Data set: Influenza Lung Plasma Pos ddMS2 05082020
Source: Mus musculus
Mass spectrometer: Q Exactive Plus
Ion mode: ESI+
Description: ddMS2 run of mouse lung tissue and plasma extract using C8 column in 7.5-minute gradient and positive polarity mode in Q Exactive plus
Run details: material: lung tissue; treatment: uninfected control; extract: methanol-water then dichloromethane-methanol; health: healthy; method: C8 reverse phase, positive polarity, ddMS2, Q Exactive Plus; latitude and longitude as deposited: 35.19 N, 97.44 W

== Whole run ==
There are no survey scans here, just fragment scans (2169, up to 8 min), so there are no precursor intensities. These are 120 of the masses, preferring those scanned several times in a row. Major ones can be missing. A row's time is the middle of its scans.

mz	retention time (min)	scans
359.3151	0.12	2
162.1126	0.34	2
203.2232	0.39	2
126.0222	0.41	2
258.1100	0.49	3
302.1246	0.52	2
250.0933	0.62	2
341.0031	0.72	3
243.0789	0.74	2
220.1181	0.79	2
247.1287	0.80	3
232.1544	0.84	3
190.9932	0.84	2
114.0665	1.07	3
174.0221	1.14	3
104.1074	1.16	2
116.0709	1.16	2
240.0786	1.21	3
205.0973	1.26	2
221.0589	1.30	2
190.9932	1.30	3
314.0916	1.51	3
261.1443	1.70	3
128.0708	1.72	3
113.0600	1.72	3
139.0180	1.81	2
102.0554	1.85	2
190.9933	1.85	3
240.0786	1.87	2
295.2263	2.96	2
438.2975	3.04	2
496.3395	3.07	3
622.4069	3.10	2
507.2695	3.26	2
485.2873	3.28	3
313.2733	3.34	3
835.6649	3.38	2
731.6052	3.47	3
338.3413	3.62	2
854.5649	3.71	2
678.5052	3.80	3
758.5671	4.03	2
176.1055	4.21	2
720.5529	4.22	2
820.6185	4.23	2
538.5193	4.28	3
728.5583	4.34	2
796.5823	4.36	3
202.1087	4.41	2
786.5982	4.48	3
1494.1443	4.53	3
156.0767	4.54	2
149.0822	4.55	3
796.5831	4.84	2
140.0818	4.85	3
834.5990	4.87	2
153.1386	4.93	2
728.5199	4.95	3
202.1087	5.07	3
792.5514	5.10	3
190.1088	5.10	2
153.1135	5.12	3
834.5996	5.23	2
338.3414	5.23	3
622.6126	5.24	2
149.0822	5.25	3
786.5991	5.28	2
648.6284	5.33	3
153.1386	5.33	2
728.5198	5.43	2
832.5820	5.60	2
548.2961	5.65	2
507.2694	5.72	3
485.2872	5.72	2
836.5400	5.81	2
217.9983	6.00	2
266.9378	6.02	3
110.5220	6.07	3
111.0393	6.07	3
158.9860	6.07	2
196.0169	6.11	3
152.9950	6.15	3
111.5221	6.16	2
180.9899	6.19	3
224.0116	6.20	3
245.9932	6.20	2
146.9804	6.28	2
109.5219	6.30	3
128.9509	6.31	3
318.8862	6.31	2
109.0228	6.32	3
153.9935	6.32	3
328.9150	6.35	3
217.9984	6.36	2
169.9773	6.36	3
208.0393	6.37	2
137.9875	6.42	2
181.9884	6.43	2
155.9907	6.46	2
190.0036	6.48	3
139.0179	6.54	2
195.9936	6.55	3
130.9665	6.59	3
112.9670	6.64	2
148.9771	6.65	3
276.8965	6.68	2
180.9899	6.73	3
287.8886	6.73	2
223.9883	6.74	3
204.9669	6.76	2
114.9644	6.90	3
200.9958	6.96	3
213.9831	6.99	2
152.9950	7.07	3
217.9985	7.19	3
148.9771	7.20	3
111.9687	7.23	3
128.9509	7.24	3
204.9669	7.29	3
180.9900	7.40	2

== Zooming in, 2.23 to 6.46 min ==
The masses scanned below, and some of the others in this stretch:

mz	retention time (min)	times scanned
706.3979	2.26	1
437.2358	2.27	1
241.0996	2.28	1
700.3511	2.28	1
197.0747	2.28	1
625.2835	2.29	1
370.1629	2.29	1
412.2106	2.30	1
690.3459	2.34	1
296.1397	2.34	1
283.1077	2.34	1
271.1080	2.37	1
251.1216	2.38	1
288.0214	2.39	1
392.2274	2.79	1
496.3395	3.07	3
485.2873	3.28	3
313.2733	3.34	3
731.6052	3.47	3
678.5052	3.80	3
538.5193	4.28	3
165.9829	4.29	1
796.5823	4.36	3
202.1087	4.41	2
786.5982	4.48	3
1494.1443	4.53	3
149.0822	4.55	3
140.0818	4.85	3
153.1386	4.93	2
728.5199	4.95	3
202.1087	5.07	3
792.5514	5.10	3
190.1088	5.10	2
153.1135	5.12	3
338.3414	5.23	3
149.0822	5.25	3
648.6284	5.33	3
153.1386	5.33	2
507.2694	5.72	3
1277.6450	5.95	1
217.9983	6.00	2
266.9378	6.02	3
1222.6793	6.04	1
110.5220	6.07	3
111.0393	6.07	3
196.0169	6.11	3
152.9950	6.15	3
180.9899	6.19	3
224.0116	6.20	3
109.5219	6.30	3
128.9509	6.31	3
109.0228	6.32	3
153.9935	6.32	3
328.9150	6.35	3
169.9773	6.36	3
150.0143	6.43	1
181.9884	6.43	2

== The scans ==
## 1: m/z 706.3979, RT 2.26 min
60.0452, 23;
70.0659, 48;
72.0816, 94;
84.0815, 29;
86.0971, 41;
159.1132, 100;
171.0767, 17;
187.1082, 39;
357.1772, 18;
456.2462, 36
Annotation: C30H56N7O12+; most likely C30H55N7O12 as [M+H]+. No structure assigned.
Assigned peaks:
  60.0452: C2H6NO+
  70.0659: C4H8N+
  72.0816: C4H10N+
  84.0815: C5H10N+
  86.0971: C5H12N+
  159.1132: C7H15N2O2+
  171.0767: C7H11N2O3+
  187.1082: C8H15N2O3+
  357.1772: C14H29O10+
Chance of each structure for C30H55N7O12 [M+H]+:
  CC(C)CC(NC(=O)C(NC(=O)C(CO)NC(=O)C(NC(=O)C(NC(=O)C(N)CO)C(C)C)C(C)O)C(C)C)C(=O)NC(C(=O)O)C(C)O (in silico), p=17%
  none of these, p=83%

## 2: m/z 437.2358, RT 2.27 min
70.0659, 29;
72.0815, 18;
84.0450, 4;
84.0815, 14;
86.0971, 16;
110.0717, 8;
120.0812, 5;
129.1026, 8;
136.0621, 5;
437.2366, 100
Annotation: By mass alone: 129.1026 C6H13N2O+, 120.0812 C8H10N+, 110.0717 C5H8N3+, 86.0971 C5H12N+, 84.0815 C5H10N+, 84.0450 C4H6NO+, 72.0815 C4H10N+, 70.0659 C4H8N+.

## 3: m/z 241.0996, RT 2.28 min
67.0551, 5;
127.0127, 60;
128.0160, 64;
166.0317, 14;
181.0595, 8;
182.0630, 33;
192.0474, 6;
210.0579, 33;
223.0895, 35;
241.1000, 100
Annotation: Probably not a sample metabolite as such: iron adduct ion, FeC10H21N2O+.

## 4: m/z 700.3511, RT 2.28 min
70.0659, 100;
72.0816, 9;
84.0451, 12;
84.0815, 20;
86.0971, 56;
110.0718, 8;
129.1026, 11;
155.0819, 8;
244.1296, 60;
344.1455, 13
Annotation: C30H50N7O12+; most likely C30H49N7O12 as [M+H]+. No structure assigned.
Assigned peaks:
  70.0659: C4H8N+
  72.0816: C4H10N+
  84.0451: C4H6NO+
  84.0815: C5H10N+
  86.0971: C5H12N+
  110.0718: C5H8N3+
  129.1026: C6H13N2O+
  155.0819: C7H11N2O2+
  244.1296: C10H18N3O4+
  344.1455: C26H18N+

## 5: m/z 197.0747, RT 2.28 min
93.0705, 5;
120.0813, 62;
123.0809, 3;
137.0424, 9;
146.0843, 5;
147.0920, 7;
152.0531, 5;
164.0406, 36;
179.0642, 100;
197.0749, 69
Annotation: Neutral losses: H2O to 179.0642. Formula candidates: C9H13N2OS+ 0.69. Top candidate: [M+H]+ of C9H12N2OS. Under C9H13N2OS+: assigned ions: 179.0642 C9H11N2S+, 152.0531 C8H10NS+, 147.0920 C9H11N2+, 137.0424 C8H9S+, 120.0813 C8H10N+, 93.0705 C7H9+.

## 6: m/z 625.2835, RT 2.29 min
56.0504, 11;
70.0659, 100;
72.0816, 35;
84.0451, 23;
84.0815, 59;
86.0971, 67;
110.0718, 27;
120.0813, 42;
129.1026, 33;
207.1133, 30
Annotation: By mass alone: 120.0813 C8H10N+, 110.0718 C5H8N3+, 86.0971 C5H12N+, 84.0815 C5H10N+, 84.0451 C4H6NO+, 72.0816 C4H10N+, 70.0659 C4H8N+, 56.0504 C3H6N+.

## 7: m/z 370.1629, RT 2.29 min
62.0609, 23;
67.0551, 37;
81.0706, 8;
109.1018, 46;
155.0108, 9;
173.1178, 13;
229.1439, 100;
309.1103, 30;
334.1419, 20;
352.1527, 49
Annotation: Tentatively the lipid LPE 9:1;O (C14H28NO8P, [M+H]+).
Assigned peaks:
  62.0609: C2H8NO+
  67.0551: C5H7+
  81.0706: C6H9+
  109.1018: C8H13+
  155.0108: C3H8O5P+
  173.1178: C9H17O3+
  229.1439: C12H21O4+
  309.1103: C12H22O7P+
  334.1419: C14H25NO6P+
  352.1527: C14H27NO7P+

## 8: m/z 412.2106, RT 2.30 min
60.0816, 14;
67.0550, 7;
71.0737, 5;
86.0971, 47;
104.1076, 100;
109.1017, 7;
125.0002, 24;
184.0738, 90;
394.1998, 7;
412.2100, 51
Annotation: Tentatively the lipid LPC 9:1;O (C17H34NO8P, [M+H]+).
Assigned peaks:
  60.0816: C3H10N+
  67.0550: C5H7+
  86.0971: C5H12N+
  104.1076: C5H14NO+
  109.1017: C8H13+
  125.0002: C2H6O4P+
  184.0738: C5H15NO4P+
  394.1998: C17H33NO7P+
  412.2100: C17H35NO8P+ (precursor)

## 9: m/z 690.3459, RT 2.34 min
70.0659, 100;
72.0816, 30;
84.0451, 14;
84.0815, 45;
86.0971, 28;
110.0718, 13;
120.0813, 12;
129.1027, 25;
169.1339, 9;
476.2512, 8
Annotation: C32H48N7O10+; most likely C32H47N7O10 as [M+H]+. No structure assigned. A better scan would help confirm this.
Assigned peaks:
  70.0659: C4H8N+
  72.0816: C4H10N+
  84.0451: C4H6NO+
  84.0815: C5H10N+
  86.0971: C5H12N+
  110.0718: C5H8N3+
  120.0813: C8H10N+
  129.1027: C6H13N2O+
  169.1339: C9H17N2O+
Chance of each structure for C32H47N7O10 [M+H]+:
  CC(C)C(N)C(=O)NC(CC(=O)O)C(=O)N1CCCC1C(=O)NC(C(=O)NC(CC(N)=O)C(=O)NC(Cc1ccccc1)C(=O)O)C(C)C (in silico), p=14%
  none of these, p=86%

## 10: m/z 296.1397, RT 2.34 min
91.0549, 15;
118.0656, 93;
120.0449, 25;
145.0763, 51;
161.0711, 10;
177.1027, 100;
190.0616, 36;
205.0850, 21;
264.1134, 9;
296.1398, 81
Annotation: Formula candidates: C17H18N3O2+ 0.80. Top candidate: [M+H]+ of C17H17N3O2. Under C17H18N3O2+: peaks explained: 190.0616 C9H8N3O2+, 177.1027 C10H13N2O+, 161.0711 C9H9N2O+, 145.0763 C9H9N2+, 120.0449 C7H6NO+, 118.0656 C8H8N+, 91.0549 C7H7+.

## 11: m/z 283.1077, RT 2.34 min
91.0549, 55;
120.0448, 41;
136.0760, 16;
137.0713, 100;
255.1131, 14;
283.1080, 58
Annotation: Tentative composition C16H15N2O3+.
Assigned peaks:
  91.0549: C7H7+
  120.0448: C7H6NO+
  136.0760: C8H10NO+
  137.0713: C7H9N2O+
  283.1080: C16H15N2O3+ (precursor)

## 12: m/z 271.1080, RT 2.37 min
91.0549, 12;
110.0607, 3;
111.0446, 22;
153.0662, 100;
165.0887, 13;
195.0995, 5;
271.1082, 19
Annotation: Formula candidates: C15H15N2O3+ 0.71. Top candidate: [M+H]+ of C15H14N2O3. Under C15H15N2O3+: peaks explained: 153.0662 C7H9N2O2+, 111.0446 C6H7O2+, 91.0549 C7H7+.

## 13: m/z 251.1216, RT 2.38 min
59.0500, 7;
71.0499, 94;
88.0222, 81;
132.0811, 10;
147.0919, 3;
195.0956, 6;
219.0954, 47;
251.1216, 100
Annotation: Formula candidates: C13H19N2OS+ 0.63. Top candidate: [M+H]+ of C13H18N2OS. Under C13H19N2OS+: peaks explained: 219.0954 C12H15N2S+, 195.0956 C10H15N2S+, 132.0811 C9H10N+, 88.0222 C3H6NS+, 71.0499 C4H7O+, 59.0500 C3H7O+.

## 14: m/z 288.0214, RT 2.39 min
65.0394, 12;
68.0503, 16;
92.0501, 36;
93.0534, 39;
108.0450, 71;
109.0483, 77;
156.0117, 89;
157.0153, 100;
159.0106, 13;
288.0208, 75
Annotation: Composition C10H11ClN3O3S+; not identified further.
Assigned peaks:
  65.0394: C5H5+
  68.0503: C4H6N+
  92.0501: C6H6N+
  108.0450: C6H6NO+
  156.0117: C6H6NO2S+
  159.0106: C4H5N3O2S+•
  288.0208: C10H11ClN3O3S+ (precursor)

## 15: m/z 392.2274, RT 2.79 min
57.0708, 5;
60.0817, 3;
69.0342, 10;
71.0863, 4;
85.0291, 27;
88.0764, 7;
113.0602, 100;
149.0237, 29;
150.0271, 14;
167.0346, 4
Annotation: [M+NH4]+ of C18H30O8; best candidate, uncertain: C=C(C)C(=O)OCCOCCOCCOCCOCCOC(=O)C(=C)C.
Assigned peaks:
  57.0708: C4H9+
  69.0342: C4H5O+
  71.0863: C5H11+
  85.0291: C4H5O2+
  113.0602: C6H9O2+
  149.0237: C8H5O3+
  167.0346: C8H7O4+
Chance of each structure for C18H30O8 [M+NH4]+:
  C=C(C)C(=O)OCCOCCOCCOCCOCCOC(=O)C(=C)C, p=68%
  none of these, p=32%

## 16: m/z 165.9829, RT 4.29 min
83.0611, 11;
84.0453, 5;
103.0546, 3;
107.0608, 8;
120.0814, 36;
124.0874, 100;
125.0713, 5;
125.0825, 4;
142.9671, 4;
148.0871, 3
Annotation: Unknown.

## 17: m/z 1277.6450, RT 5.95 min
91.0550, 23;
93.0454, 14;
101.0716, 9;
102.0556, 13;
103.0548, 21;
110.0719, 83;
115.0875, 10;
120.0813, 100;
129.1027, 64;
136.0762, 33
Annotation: By mass alone: 136.0762 C8H10NO+, 129.1027 C6H13N2O+, 120.0813 C8H10N+, 115.0875 C5H11N2O+, 110.0719 C5H8N3+, 103.0548 C8H7+, 102.0556 C4H8NO2+, 101.0716 C4H9N2O+, 93.0454 C5H5N2+, 91.0550 C7H7+.

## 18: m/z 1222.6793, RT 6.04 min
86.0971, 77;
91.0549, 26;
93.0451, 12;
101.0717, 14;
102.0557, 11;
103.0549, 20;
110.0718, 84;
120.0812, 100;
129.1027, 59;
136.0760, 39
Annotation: By mass alone: 129.1027 C6H13N2O+, 120.0812 C8H10N+, 110.0718 C5H8N3+, 103.0549 C8H7+, 102.0557 C4H8NO2+, 101.0717 C4H9N2O+, 93.0451 C5H5N2+, 91.0549 C7H7+, 86.0971 C5H12N+.

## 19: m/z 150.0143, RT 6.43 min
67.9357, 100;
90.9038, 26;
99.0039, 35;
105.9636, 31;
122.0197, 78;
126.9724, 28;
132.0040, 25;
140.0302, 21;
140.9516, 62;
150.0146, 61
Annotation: Likely inorganic or metal-containing ion.

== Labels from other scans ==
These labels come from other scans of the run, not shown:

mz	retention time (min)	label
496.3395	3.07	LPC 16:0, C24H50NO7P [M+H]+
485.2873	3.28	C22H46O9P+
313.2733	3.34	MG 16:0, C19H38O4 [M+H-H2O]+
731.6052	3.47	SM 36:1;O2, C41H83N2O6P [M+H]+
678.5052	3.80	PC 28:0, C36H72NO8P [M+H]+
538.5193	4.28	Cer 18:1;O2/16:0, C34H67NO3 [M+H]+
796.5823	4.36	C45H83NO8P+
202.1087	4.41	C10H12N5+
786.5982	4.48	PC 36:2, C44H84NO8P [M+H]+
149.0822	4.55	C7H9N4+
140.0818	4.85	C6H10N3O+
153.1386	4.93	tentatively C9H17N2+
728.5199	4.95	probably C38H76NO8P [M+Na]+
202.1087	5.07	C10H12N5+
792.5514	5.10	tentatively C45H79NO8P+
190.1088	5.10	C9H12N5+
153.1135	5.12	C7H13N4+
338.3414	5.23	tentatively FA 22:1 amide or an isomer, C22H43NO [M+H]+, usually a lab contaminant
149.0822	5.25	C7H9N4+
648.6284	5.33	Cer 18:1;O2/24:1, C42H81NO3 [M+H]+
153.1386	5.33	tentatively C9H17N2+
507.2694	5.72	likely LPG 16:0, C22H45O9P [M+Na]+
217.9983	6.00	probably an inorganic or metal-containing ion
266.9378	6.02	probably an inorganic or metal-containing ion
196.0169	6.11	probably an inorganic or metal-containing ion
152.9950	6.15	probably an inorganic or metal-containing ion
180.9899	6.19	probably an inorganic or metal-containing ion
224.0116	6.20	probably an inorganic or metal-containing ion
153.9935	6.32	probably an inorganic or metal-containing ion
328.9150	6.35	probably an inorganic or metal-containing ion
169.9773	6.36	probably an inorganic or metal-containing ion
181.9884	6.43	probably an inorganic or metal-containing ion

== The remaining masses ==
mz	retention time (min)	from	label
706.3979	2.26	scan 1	probably C30H55N7O12 [M+H]+
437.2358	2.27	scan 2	unlabelled
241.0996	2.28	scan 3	probably an iron adduct ion
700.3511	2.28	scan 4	probably C30H49N7O12 [M+H]+
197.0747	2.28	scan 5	unlabelled
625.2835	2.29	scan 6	unlabelled
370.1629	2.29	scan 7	tentatively LPE 9:1;O, C14H28NO8P [M+H]+
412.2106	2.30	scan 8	tentatively LPC 9:1;O, C17H34NO8P [M+H]+
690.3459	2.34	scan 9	probably C32H47N7O10 [M+H]+
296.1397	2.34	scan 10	unlabelled
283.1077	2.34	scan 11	tentatively C16H15N2O3+
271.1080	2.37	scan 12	unlabelled
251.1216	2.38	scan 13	unlabelled
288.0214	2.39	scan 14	C10H11ClN3O3S+
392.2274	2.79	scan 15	tentatively C=C(C)C(=O)OCCOCCOCCOCCOCCOC(=O)C(=C)C, C18H30O8 [M+NH4]+, usually a lab contaminant
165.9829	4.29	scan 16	unlabelled
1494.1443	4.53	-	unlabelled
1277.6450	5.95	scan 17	unlabelled
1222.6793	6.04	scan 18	unlabelled
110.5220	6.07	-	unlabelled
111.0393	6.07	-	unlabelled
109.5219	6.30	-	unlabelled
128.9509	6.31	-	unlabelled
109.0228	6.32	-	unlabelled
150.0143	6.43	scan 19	probably an inorganic or metal-containing ion